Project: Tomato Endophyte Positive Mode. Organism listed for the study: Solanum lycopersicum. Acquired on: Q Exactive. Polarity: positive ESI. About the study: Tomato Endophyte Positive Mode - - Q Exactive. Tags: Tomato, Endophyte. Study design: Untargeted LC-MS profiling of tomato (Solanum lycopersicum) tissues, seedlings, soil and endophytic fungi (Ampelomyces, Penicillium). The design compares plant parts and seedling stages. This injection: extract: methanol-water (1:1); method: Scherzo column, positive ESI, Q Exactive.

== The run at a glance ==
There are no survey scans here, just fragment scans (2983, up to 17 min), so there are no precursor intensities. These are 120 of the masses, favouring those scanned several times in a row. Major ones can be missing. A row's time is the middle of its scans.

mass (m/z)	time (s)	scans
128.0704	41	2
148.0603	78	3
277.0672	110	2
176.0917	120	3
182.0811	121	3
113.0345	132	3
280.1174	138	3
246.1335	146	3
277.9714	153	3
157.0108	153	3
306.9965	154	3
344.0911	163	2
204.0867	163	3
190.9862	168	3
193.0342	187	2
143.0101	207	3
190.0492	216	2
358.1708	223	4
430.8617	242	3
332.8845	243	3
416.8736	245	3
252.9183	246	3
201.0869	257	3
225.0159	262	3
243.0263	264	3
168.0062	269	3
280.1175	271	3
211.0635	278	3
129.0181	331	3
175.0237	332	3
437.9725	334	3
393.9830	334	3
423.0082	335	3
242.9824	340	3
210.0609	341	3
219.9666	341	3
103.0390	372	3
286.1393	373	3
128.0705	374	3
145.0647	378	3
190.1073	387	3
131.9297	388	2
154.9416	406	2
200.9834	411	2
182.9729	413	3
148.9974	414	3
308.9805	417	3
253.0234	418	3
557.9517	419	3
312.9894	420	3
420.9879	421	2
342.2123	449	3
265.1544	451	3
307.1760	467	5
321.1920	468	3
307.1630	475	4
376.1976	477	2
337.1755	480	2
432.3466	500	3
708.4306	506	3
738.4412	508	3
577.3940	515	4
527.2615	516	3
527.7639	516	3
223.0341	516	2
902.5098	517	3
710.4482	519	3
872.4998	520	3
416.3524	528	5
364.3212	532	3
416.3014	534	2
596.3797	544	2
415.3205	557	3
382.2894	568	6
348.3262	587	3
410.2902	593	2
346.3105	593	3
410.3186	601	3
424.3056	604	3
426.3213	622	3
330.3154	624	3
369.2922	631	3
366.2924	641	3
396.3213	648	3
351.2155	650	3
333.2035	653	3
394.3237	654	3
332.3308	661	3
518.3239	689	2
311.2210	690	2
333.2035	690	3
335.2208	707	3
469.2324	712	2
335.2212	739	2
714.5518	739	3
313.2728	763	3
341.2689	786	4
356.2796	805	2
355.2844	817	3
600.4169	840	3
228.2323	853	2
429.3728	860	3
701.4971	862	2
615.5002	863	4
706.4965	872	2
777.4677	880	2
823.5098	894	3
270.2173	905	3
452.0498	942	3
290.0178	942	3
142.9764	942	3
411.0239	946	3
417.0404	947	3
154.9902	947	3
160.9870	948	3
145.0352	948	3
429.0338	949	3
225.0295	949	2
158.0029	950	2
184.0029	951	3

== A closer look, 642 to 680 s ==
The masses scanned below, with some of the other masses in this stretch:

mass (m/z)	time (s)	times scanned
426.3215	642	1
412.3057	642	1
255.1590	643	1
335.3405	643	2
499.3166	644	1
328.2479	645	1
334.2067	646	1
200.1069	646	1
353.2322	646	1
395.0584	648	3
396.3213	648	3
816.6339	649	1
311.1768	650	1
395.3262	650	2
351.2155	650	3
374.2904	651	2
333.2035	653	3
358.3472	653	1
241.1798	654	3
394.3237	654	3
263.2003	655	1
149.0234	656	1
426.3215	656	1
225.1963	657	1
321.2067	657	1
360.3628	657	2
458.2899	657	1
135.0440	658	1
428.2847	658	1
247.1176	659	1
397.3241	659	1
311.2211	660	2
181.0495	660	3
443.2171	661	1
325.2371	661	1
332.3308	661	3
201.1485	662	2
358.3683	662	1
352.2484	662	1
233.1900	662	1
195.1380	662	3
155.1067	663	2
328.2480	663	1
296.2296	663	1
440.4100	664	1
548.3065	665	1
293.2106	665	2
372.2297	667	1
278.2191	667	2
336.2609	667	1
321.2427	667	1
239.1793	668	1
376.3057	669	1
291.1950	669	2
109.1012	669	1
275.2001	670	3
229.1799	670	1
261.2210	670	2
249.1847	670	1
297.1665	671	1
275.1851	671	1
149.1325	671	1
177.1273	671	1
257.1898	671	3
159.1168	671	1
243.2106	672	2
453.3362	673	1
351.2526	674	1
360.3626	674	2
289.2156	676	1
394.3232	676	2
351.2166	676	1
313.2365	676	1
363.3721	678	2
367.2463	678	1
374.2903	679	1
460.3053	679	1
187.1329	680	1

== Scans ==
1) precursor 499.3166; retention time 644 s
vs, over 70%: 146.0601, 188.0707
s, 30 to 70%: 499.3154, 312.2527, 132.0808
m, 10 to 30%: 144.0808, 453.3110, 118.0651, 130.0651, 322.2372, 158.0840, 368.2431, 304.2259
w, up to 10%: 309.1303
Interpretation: C29H43N2O5+; most likely C29H42N2O5 as [M+H]+. No structure assigned.
Peak assignments: m/z 118.0651 C8H8N+ | m/z 130.0651 C9H8N+ | m/z 132.0808 C9H10N+ | m/z 144.0808 C10H10N+ | m/z 146.0601 C9H8NO+ | m/z 158.0840 C10H10N2+• | m/z 188.0707 C11H10NO2+ | m/z 304.2259 C19H30NO2+ | m/z 312.2527 C18H34NO3+ | m/z 322.2372 C19H32NO3+ | m/z 368.2431 C20H34NO5+ | m/z 453.3110 C28H41N2O3+ loss of CH2O2 | m/z 499.3154 precursor

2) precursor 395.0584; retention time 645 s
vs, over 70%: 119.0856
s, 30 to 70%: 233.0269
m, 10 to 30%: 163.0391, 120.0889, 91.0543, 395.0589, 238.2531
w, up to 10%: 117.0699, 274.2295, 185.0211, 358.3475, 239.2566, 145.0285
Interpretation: C15H16NaO11+; most likely C15H16O11 as [M+Na]+. No structure assigned. Likely class: Organooxygen compounds.
Peak assignments: m/z 91.0543 C7H7+ | m/z 117.0699 C9H9+ | m/z 119.0856 C9H11+ | m/z 163.0391 C9H7O3+ | m/z 185.0211 C9H6NaO3+ | m/z 233.0269 C6H10NaO8+ | m/z 395.0589 precursor
Ranked candidates for C15H16O11 [M+Na]+: 2-O-caffeoylglucaric acid, O=C(C=Cc1ccc(O)c(O)c1)OC(C(=O)O)C(O)C(O)C(O)C(=O)O: 45% | O=C(C=Cc1ccc(O)c(O)c1)OC(=O)C(O)C(O)C(O)C(O)C(=O)O: 10% | other: 45%

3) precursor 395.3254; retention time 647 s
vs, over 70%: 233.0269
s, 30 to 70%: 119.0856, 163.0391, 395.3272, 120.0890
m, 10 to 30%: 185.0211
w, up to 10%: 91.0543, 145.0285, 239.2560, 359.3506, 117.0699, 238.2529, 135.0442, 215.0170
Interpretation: Fragments with one fitting formula: 119.0856 C9H11+, 117.0699 C9H9+, 91.0543 C7H7+.

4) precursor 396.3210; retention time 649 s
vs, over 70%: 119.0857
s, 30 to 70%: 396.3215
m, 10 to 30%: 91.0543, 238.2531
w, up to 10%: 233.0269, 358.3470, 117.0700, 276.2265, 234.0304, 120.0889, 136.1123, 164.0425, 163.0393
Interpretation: Tentative formulas, best first: C22H42N3O3+ 0.19. Fragments with one fitting formula: 119.0857 C9H11+, 117.0700 C9H9+, 91.0543 C7H7+. Often a marker: 91.0543 (benzyl or tropylium); isomers are possible.

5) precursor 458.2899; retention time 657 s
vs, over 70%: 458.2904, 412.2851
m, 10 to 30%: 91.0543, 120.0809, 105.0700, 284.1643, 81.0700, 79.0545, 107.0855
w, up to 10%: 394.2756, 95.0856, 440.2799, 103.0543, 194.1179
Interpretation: The ion is C27H40NO5+.
Peak assignments: m/z 79.0545 C6H7+ | m/z 81.0700 C6H9+ | m/z 91.0543 C7H7+ | m/z 95.0856 C7H11+ | m/z 103.0543 C8H7+ | m/z 105.0700 C8H9+ | m/z 107.0855 C8H11+ | m/z 120.0809 C8H10N+ | m/z 194.1179 C11H16NO2+ | m/z 284.1643 C18H22NO2+ | m/z 394.2756 C26H36NO2+ loss of CH2O2 + H2O | m/z 412.2851 C26H38NO3+ loss of CH2O2 | m/z 440.2799 C27H38NO4+ loss of H2O | m/z 458.2904 precursor

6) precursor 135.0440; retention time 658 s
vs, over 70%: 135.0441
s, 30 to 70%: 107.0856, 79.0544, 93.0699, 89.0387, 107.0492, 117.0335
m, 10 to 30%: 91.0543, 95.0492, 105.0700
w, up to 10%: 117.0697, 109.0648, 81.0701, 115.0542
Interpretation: The ion is C8H7O2+. Possibly formed in the source.
Peak assignments: m/z 79.0544 C6H7+ loss of C2O2 | m/z 89.0387 C7H5+ loss of CH2O2 | m/z 91.0543 C7H7+ loss of CO2 | m/z 107.0492 C7H7O+ loss of CO | m/z 117.0335 C8H5O+ loss of H2O | m/z 135.0441 precursor

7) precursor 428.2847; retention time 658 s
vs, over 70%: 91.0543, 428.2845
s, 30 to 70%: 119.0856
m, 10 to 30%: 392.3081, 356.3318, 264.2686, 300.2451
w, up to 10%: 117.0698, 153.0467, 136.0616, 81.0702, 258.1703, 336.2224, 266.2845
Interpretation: C25H44Cl2N+; most likely C25H43Cl2N as [M+H]+. No structure assigned. Likely class: Benzene and substituted derivatives.
Peak assignments: m/z 81.0702 C6H9+ | m/z 91.0543 C7H7+ | m/z 117.0698 C9H9+ | m/z 119.0856 C9H11+ | m/z 153.0467 C9H10Cl+ | m/z 264.2686 C18H34N+ | m/z 300.2451 C18H35ClN+ | m/z 392.3081 C25H43ClN+ loss of HCl | m/z 428.2845 precursor

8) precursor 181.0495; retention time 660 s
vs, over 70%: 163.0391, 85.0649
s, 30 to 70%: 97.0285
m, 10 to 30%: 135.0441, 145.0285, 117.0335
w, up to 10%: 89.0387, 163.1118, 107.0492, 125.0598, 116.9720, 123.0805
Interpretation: Level 3: C9H8O4 | [M+H]+ | Caffeic acid or isomer | O=C(O)C=Cc1ccc(O)c(O)c1. Belongs to Phenylpropanoids and polyketides / Cinnamic acids and derivatives.
Peak assignments: m/z 89.0387 C7H5+ loss of C2H4O4 | m/z 107.0492 C7H7O+ loss of C2H2O3 | m/z 117.0335 C8H5O+ loss of CH2O2 + H2O | m/z 135.0441 C8H7O2+ loss of CH2O2 | m/z 145.0285 C9H5O2+ loss of 2 H2O | m/z 163.0391 C9H7O3+ loss of H2O

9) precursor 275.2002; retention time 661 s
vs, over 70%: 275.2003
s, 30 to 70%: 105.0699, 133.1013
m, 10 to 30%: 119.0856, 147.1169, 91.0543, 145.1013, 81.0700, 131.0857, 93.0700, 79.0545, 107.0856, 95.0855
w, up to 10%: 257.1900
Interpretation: The ion is C18H27O2+. Likely class: Fatty Acyls.
Peak assignments: m/z 79.0545 C6H7+ | m/z 81.0700 C6H9+ | m/z 91.0543 C7H7+ | m/z 93.0700 C7H9+ | m/z 95.0855 C7H11+ | m/z 105.0699 C8H9+ | m/z 107.0856 C8H11+ | m/z 119.0856 C9H11+ | m/z 131.0857 C10H11+ | m/z 133.1013 C10H13+ | m/z 145.1013 C11H13+ | m/z 147.1169 C11H15+ | m/z 257.1900 C18H25O+ loss of H2O | m/z 275.2003 precursor

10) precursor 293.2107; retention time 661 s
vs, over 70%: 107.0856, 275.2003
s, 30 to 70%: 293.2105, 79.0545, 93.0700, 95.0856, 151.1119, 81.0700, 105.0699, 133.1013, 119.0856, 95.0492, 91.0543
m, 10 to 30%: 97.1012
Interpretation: The ion is C18H29O3+.
Peak assignments: m/z 79.0545 C6H7+ | m/z 81.0700 C6H9+ | m/z 91.0543 C7H7+ | m/z 93.0700 C7H9+ | m/z 95.0492 C6H7O+ | m/z 95.0856 C7H11+ | m/z 97.1012 C7H13+ | m/z 105.0699 C8H9+ | m/z 107.0856 C8H11+ | m/z 119.0856 C9H11+ | m/z 133.1013 C10H13+ | m/z 151.1119 C10H15O+ | m/z 275.2003 C18H27O2+ loss of H2O | m/z 293.2105 precursor

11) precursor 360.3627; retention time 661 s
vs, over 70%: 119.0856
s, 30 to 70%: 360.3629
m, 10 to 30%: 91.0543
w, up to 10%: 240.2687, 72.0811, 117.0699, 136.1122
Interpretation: The ion is C25H46N+. Likely class: Benzene and substituted derivatives.
Peak assignments: m/z 72.0811 C4H10N+ | m/z 91.0543 C7H7+ | m/z 119.0856 C9H11+ | m/z 240.2687 C16H34N+ | m/z 360.3629 precursor

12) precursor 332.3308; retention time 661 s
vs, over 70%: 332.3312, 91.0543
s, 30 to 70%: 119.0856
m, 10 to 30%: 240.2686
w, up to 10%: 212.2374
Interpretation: The ion is C23H42N+.
Peak assignments: m/z 91.0543 C7H7+ | m/z 119.0856 C9H11+ | m/z 212.2374 C14H30N+ | m/z 240.2686 C16H34N+ loss of C7H8 | m/z 332.3312 precursor

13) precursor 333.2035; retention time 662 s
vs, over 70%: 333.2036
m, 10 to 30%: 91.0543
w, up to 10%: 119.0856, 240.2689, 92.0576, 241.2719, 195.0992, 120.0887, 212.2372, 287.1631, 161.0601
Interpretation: C18H30NaO4+; most likely C18H30O4 as [M+Na]+. No structure assigned.
Peak assignments: m/z 91.0543 C7H7+ | m/z 119.0856 C9H11+ | m/z 195.0992 C9H16NaO3+ | m/z 333.2036 precursor

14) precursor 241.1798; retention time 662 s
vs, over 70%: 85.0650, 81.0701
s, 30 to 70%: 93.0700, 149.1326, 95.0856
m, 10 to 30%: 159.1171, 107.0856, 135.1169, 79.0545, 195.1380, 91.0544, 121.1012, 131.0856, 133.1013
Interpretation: The ion is C14H25O3+.
Peak assignments: m/z 79.0545 C6H7+ | m/z 81.0701 C6H9+ | m/z 85.0650 C5H9O+ | m/z 91.0544 C7H7+ | m/z 93.0700 C7H9+ | m/z 95.0856 C7H11+ | m/z 107.0856 C8H11+ | m/z 121.1012 C9H13+ | m/z 131.0856 C10H11+ | m/z 135.1169 C10H15+ | m/z 149.1326 C11H17+ loss of C3H8O3 | m/z 159.1171 C12H15+ | m/z 195.1380 C12H19O2+ loss of C2H6O

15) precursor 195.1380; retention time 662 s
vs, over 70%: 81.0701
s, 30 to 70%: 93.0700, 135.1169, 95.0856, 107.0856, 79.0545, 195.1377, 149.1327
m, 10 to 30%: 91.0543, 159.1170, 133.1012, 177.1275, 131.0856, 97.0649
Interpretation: The ion is C12H19O2+. Possibly formed in the source.
Peak assignments: m/z 79.0545 C6H7+ | m/z 81.0701 C6H9+ | m/z 91.0543 C7H7+ | m/z 93.0700 C7H9+ | m/z 95.0856 C7H11+ | m/z 97.0649 C6H9O+ loss of C6H10O | m/z 107.0856 C8H11+ loss of C4H8O2 | m/z 131.0856 C10H11+ | m/z 133.1012 C10H13+ loss of C2H6O2 | m/z 135.1169 C10H15+ loss of C2H4O2 | m/z 149.1327 C11H17+ loss of CH2O2 | m/z 159.1170 C12H15+ loss of 2 H2O | m/z 177.1275 C12H17O+ loss of H2O | m/z 195.1377 precursor

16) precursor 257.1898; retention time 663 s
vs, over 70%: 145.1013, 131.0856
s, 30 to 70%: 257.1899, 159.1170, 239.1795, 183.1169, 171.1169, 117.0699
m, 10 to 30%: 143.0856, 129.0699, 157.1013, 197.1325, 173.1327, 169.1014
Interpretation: The ion is C18H25O+.
Peak assignments: m/z 117.0699 C9H9+ | m/z 129.0699 C10H9+ | m/z 131.0856 C10H11+ | m/z 143.0856 C11H11+ | m/z 145.1013 C11H13+ | m/z 157.1013 C12H13+ | m/z 159.1170 C12H15+ loss of C6H10O | m/z 169.1014 C13H13+ loss of C5H12O | m/z 171.1169 C13H15+ loss of C5H10O | m/z 173.1327 C13H17+ loss of C5H8O | m/z 183.1169 C14H15+ loss of C4H10O | m/z 197.1325 C15H17+ loss of C3H8O | m/z 239.1795 C18H23+ loss of H2O | m/z 257.1899 precursor

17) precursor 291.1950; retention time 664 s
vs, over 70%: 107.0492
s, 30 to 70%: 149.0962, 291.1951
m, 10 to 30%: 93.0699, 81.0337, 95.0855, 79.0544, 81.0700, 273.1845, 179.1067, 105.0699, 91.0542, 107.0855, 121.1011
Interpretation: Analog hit: FA 18:4 | [M+H]+ | delta +13.9793 | +O -H2. Ion C18H27O3+, neutral C18H26O3. Suggests CH2 oxidized to a carbonyl. The link is tentative.
Peak assignments: m/z 79.0544 C6H7+ | m/z 81.0337 C5H5O+ | m/z 81.0700 C6H9+ | m/z 91.0542 C7H7+ | m/z 93.0699 C7H9+ | m/z 95.0855 C7H11+ | m/z 105.0699 C8H9+ | m/z 107.0492 C7H7O+ | m/z 107.0855 C8H11+ | m/z 121.1011 C9H13+ | m/z 149.0962 C10H13O+ | m/z 179.1067 C11H15O2+ | m/z 273.1845 C18H25O2+ loss of H2O | m/z 291.1951 precursor

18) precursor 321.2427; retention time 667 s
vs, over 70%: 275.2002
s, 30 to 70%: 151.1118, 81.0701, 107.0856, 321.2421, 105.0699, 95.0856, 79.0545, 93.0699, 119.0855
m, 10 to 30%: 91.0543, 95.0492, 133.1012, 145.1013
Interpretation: C20H33O3+; most likely C20H32O3 as [M+H]+. No structure assigned.
Peak assignments: m/z 79.0545 C6H7+ | m/z 81.0701 C6H9+ | m/z 91.0543 C7H7+ | m/z 93.0699 C7H9+ | m/z 95.0492 C6H7O+ | m/z 95.0856 C7H11+ | m/z 105.0699 C8H9+ | m/z 107.0856 C8H11+ | m/z 119.0855 C9H11+ | m/z 133.1012 C10H13+ | m/z 145.1013 C11H13+ | m/z 151.1118 C10H15O+ | m/z 275.2002 C18H27O2+ loss of C2H6O | m/z 321.2421 precursor

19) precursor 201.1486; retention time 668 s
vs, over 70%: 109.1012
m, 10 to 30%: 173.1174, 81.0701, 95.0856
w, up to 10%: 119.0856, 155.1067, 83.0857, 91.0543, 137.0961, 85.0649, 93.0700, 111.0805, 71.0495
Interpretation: C11H21O3+; most likely C11H20O3 as [M+H]+. No structure assigned. Likely class: Fatty Acyls.
Peak assignments: m/z 81.0701 C6H9+ | m/z 83.0857 C6H11+ | m/z 85.0649 C5H9O+ | m/z 91.0543 C7H7+ | m/z 93.0700 C7H9+ | m/z 95.0856 C7H11+ | m/z 109.1012 C8H13+ loss of C3H8O3 | m/z 119.0856 C9H11+ | m/z 137.0961 C9H13O+ | m/z 155.1067 C9H15O2+ loss of C2H6O | m/z 173.1174 C9H17O3+ loss of C2H4
Ranked candidates for C11H20O3 [M+H]+: Ethyl 9-oxononanoate, CCOC(=O)CCCCCCCC=O: 25% | other: 75%

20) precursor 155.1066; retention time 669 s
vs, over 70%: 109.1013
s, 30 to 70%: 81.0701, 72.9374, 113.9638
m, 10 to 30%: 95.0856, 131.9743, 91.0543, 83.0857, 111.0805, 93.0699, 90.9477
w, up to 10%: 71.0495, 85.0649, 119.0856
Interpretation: C9H15O2+; most likely C9H14O2 as [M+H]+. No structure assigned.
Peak assignments: m/z 71.0495 C4H7O+ loss of C5H8O | m/z 81.0701 C6H9+ loss of C3H6O2 | m/z 83.0857 C6H11+ loss of C3H4O2 | m/z 85.0649 C5H9O+ loss of C4H6O | m/z 91.0543 C7H7+ | m/z 93.0699 C7H9+ loss of C2H6O2 | m/z 95.0856 C7H11+ loss of C2H4O2 | m/z 109.1013 C8H13+ loss of CH2O2 | m/z 111.0805 C7H11O+ loss of C2H4O | m/z 119.0856 C9H11+ loss of 2 H2O

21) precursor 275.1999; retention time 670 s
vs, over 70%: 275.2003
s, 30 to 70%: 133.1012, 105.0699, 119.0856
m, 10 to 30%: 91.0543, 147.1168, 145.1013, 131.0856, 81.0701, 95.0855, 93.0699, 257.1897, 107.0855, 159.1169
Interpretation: The ion is C18H27O2+. Likely class: Fatty Acyls.
Peak assignments: m/z 81.0701 C6H9+ | m/z 91.0543 C7H7+ | m/z 93.0699 C7H9+ | m/z 95.0855 C7H11+ | m/z 105.0699 C8H9+ | m/z 107.0855 C8H11+ | m/z 119.0856 C9H11+ | m/z 131.0856 C10H11+ | m/z 133.1012 C10H13+ | m/z 145.1013 C11H13+ | m/z 147.1168 C11H15+ | m/z 159.1169 C12H15+ | m/z 257.1897 C18H25O+ loss of H2O | m/z 275.2003 precursor

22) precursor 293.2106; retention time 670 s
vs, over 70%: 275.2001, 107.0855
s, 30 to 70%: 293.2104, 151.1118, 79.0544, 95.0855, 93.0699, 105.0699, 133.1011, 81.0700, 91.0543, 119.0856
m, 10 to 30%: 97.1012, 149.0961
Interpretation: The ion is C18H29O3+.
Peak assignments: m/z 79.0544 C6H7+ | m/z 81.0700 C6H9+ | m/z 91.0543 C7H7+ | m/z 93.0699 C7H9+ | m/z 95.0855 C7H11+ | m/z 97.1012 C7H13+ | m/z 105.0699 C8H9+ | m/z 107.0855 C8H11+ | m/z 119.0856 C9H11+ | m/z 133.1011 C10H13+ | m/z 149.0961 C10H13O+ | m/z 151.1118 C10H15O+ | m/z 275.2001 C18H27O2+ loss of H2O | m/z 293.2104 precursor

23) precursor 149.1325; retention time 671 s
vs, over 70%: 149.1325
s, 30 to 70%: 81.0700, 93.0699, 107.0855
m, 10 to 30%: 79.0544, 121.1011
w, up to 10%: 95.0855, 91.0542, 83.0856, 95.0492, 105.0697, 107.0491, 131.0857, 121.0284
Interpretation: The ion is C11H17+.
Peak assignments: m/z 79.0544 C6H7+ loss of C5H10 | m/z 81.0700 C6H9+ loss of C5H8 | m/z 83.0856 C6H11+ loss of C5H6 | m/z 91.0542 C7H7+ loss of C4H10 | m/z 93.0699 C7H9+ loss of C4H8 | m/z 95.0855 C7H11+ loss of C4H6 | m/z 105.0697 C8H9+ loss of C3H8 | m/z 107.0855 C8H11+ loss of C3H6 | m/z 121.1011 C9H13+ loss of C2H4 | m/z 149.1325 precursor

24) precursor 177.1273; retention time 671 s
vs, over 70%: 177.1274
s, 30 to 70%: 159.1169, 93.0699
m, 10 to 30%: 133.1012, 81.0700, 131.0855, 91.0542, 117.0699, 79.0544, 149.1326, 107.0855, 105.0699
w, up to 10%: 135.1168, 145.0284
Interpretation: The ion is C12H17O+.
Peak assignments: m/z 79.0544 C6H7+ loss of C6H10O | m/z 81.0700 C6H9+ loss of C6H8O | m/z 91.0542 C7H7+ loss of C5H10O | m/z 93.0699 C7H9+ loss of C5H8O | m/z 105.0699 C8H9+ loss of C4H8O | m/z 107.0855 C8H11+ loss of C4H6O | m/z 117.0699 C9H9+ loss of C3H8O | m/z 131.0855 C10H11+ loss of C2H6O | m/z 133.1012 C10H13+ loss of C2H4O | m/z 135.1168 C10H15+ loss of C2H2O | m/z 149.1326 C11H17+ loss of CO | m/z 159.1169 C12H15+ loss of H2O | m/z 177.1274 precursor

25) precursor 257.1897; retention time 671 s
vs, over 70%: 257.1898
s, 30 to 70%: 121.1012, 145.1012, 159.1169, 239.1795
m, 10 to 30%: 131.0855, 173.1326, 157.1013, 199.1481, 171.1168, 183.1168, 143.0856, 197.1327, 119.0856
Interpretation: The ion is C18H25O+. Likely class: Prenol lipids.
Peak assignments: m/z 119.0856 C9H11+ | m/z 121.1012 C9H13+ | m/z 131.0855 C10H11+ | m/z 143.0856 C11H11+ | m/z 145.1012 C11H13+ | m/z 157.1013 C12H13+ | m/z 159.1169 C12H15+ loss of C6H10O | m/z 171.1168 C13H15+ loss of C5H10O | m/z 173.1326 C13H17+ loss of C5H8O | m/z 183.1168 C14H15+ loss of C4H10O | m/z 197.1327 C15H17+ loss of C3H8O | m/z 199.1481 C15H19+ loss of C3H6O | m/z 239.1795 C18H23+ loss of H2O | m/z 257.1898 precursor

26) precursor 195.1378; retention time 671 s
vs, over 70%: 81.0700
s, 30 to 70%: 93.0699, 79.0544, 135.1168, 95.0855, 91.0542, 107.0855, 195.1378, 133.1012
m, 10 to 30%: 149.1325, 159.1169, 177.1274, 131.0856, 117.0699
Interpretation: The ion is C12H19O2+.
Peak assignments: m/z 79.0544 C6H7+ | m/z 81.0700 C6H9+ | m/z 91.0542 C7H7+ | m/z 93.0699 C7H9+ | m/z 95.0855 C7H11+ | m/z 107.0855 C8H11+ loss of C4H8O2 | m/z 117.0699 C9H9+ | m/z 131.0856 C10H11+ | m/z 133.1012 C10H13+ loss of C2H6O2 | m/z 135.1168 C10H15+ loss of C2H4O2 | m/z 149.1325 C11H17+ loss of CH2O2 | m/z 159.1169 C12H15+ loss of 2 H2O | m/z 177.1274 C12H17O+ loss of H2O | m/z 195.1378 precursor

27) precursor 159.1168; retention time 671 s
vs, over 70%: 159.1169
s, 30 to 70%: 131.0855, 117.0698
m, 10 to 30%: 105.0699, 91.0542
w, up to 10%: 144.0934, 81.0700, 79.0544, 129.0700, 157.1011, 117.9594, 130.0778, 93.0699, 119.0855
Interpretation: The ion is C12H15+.
Peak assignments: m/z 79.0544 C6H7+ loss of C6H8 | m/z 81.0700 C6H9+ loss of C6H6 | m/z 91.0542 C7H7+ loss of C5H8 | m/z 105.0699 C8H9+ loss of C4H6 | m/z 117.0698 C9H9+ loss of C3H6 | m/z 129.0700 C10H9+ loss of C2H6 | m/z 131.0855 C10H11+ loss of C2H4 | m/z 159.1169 precursor

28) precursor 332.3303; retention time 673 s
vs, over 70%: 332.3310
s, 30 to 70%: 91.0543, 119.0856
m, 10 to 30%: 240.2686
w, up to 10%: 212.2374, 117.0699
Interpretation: Ion formula probably C23H42N+.
Peak assignments: m/z 91.0543 C7H7+ | m/z 119.0856 C9H11+ | m/z 212.2374 C14H30N+ | m/z 240.2686 C16H34N+ loss of C7H8 | m/z 332.3310 precursor
Ranked candidates for C23H42N [M]+: dodecyl-[(4-ethylphenyl)methyl]-dimethylazanium, CCCCCCCCCCCC[N+](C)(C)Cc1ccc(CC)cc1: 27% | Benzyl-dimethyl-tetradecylammonium, CCCCCCCCCCCCCC[N+](C)(C)Cc1ccccc1: 8% | dodecyl-dimethyl-(1-phenylpropan-2-yl)azanium, CCCCCCCCCCCC[N+](C)(C)C(C)Cc1ccccc1: 6% | other: 59%

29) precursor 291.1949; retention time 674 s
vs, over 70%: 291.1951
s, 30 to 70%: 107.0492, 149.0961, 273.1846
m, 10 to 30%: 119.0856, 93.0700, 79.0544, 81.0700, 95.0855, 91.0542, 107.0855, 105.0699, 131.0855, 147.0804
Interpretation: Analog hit: FA 18:4;O | [M+H]+ | delta -2.0157 | -H2. That gives C18H26O3 ([M+H]+). The scaffold is a hypothesis.
Peak assignments: m/z 79.0544 C6H7+ | m/z 81.0700 C6H9+ | m/z 91.0542 C7H7+ | m/z 93.0700 C7H9+ | m/z 95.0855 C7H11+ | m/z 105.0699 C8H9+ | m/z 107.0492 C7H7O+ | m/z 107.0855 C8H11+ | m/z 119.0856 C9H11+ | m/z 131.0855 C10H11+ | m/z 147.0804 C10H11O+ | m/z 149.0961 C10H13O+ | m/z 273.1846 C18H25O2+ loss of H2O | m/z 291.1951 precursor

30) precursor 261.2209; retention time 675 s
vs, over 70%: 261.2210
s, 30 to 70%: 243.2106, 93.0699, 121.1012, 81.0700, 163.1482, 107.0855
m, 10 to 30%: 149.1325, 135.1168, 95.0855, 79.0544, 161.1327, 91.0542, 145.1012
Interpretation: The ion is C18H29O+. Likely class: Fatty Acyls.
Peak assignments: m/z 79.0544 C6H7+ | m/z 81.0700 C6H9+ | m/z 91.0542 C7H7+ | m/z 93.0699 C7H9+ | m/z 95.0855 C7H11+ | m/z 107.0855 C8H11+ | m/z 121.1012 C9H13+ | m/z 135.1168 C10H15+ | m/z 145.1012 C11H13+ | m/z 149.1325 C11H17+ | m/z 161.1327 C12H17+ | m/z 163.1482 C12H19+ loss of C6H10O | m/z 243.2106 C18H27+ loss of H2O | m/z 261.2210 precursor

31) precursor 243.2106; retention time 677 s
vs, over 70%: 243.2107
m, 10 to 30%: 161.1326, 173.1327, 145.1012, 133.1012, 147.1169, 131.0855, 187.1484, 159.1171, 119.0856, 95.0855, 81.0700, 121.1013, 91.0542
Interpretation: The ion is C18H27+.
Peak assignments: m/z 81.0700 C6H9+ | m/z 91.0542 C7H7+ | m/z 95.0855 C7H11+ | m/z 119.0856 C9H11+ | m/z 121.1013 C9H13+ | m/z 131.0855 C10H11+ | m/z 133.1012 C10H13+ | m/z 145.1012 C11H13+ loss of C7H14 | m/z 147.1169 C11H15+ loss of C7H12 | m/z 159.1171 C12H15+ loss of C6H12 | m/z 161.1326 C12H17+ loss of C6H10 | m/z 173.1327 C13H17+ loss of C5H10 | m/z 187.1484 C14H19+ loss of C4H8 | m/z 243.2107 precursor

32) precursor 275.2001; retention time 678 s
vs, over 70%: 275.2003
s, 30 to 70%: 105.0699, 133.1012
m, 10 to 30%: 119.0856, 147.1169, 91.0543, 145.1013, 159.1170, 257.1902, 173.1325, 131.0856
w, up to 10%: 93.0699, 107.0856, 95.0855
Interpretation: The ion is C18H27O2+. Likely class: Fatty Acyls.
Peak assignments: m/z 91.0543 C7H7+ | m/z 93.0699 C7H9+ | m/z 95.0855 C7H11+ | m/z 105.0699 C8H9+ | m/z 107.0856 C8H11+ | m/z 119.0856 C9H11+ | m/z 131.0856 C10H11+ | m/z 133.1012 C10H13+ | m/z 145.1013 C11H13+ | m/z 147.1169 C11H15+ | m/z 159.1170 C12H15+ | m/z 173.1325 C13H17+ | m/z 257.1902 C18H25O+ loss of H2O | m/z 275.2003 precursor

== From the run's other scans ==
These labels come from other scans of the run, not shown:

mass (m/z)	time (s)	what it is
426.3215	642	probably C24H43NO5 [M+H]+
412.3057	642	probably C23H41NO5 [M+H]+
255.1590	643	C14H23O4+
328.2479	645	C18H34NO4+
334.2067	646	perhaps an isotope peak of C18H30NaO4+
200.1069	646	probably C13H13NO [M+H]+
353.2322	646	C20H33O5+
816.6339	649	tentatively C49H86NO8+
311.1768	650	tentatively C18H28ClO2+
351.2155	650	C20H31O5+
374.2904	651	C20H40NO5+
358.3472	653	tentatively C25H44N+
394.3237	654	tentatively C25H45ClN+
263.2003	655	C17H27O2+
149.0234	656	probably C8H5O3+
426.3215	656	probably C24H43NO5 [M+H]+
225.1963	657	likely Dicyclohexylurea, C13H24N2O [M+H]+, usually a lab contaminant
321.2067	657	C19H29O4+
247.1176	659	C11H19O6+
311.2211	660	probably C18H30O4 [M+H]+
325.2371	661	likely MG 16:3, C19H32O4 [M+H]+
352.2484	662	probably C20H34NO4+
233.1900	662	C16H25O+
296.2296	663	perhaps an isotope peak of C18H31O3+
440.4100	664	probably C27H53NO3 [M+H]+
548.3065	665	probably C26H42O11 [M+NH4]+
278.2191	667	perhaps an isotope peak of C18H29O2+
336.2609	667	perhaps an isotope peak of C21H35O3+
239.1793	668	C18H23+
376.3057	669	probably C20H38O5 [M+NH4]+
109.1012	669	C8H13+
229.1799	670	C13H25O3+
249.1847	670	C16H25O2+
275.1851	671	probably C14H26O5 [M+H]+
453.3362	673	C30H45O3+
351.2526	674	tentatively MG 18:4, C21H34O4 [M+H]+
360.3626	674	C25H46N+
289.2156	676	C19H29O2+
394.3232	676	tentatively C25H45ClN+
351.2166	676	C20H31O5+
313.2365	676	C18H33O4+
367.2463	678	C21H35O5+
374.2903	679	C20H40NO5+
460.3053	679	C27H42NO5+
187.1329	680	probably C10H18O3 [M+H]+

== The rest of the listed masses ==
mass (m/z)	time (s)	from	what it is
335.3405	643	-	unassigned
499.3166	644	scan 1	probably C29H42N2O5 [M+H]+
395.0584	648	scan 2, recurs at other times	probably C15H16O11 [M+Na]+ (perhaps background, or a peak's tail)
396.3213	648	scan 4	unassigned
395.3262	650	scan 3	unassigned
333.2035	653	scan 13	probably C18H30O4 [M+Na]+
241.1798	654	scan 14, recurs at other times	C14H25O3+ (perhaps background, or a peak's tail)
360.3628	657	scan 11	C25H46N+
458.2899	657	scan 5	C27H40NO5+
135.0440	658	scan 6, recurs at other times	C8H7O2+ (perhaps background, or a peak's tail)
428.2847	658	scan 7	probably C25H43Cl2N [M+H]+
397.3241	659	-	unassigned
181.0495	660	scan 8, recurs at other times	tentatively Caffeic acid or an isomer, C9H8O4 [M+H]+ (perhaps background, or a peak's tail)
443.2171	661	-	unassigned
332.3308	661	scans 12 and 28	C23H42N+
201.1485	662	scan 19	probably C11H20O3 [M+H]+
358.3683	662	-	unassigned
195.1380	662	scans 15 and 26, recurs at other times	C12H19O2+ (perhaps background, or a peak's tail)
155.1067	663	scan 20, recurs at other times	probably C9H14O2 [M+H]+ (perhaps background, or a peak's tail)
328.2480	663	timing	probably [M+NH4]+ of the molecule that gives 311.2211 (C18H30O4)
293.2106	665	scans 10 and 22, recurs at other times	C18H29O3+ (perhaps background, or a peak's tail)
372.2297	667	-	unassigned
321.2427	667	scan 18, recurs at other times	probably C20H32O3 [M+H]+ (perhaps background, or a peak's tail)
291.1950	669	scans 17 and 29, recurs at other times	probably C18H26O3 [M+H]+ (perhaps background, or a peak's tail)
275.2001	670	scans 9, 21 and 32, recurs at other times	C18H27O2+ (perhaps background, or a peak's tail)
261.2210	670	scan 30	C18H29O+
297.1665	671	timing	probably [M+Na]+ of the molecule that gives 275.1851 (C14H26O5)
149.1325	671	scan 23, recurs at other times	C11H17+ (perhaps background, or a peak's tail)
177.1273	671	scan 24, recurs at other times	C12H17O+ (perhaps background, or a peak's tail)
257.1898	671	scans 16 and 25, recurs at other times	C18H25O+ (perhaps background, or a peak's tail)
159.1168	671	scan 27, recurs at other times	C12H15+ (perhaps background, or a peak's tail)
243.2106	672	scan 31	C18H27+
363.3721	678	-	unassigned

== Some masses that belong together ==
- At 660 s, 2 masses probably come from one molecule, C18H30O4: 311.2211 [M+H]+ and 328.2480 [M+NH4]+.
- At 671 s, 2 masses probably come from one molecule, C14H26O5: 275.1851 [M+H]+ and 297.1665 [M+Na]+.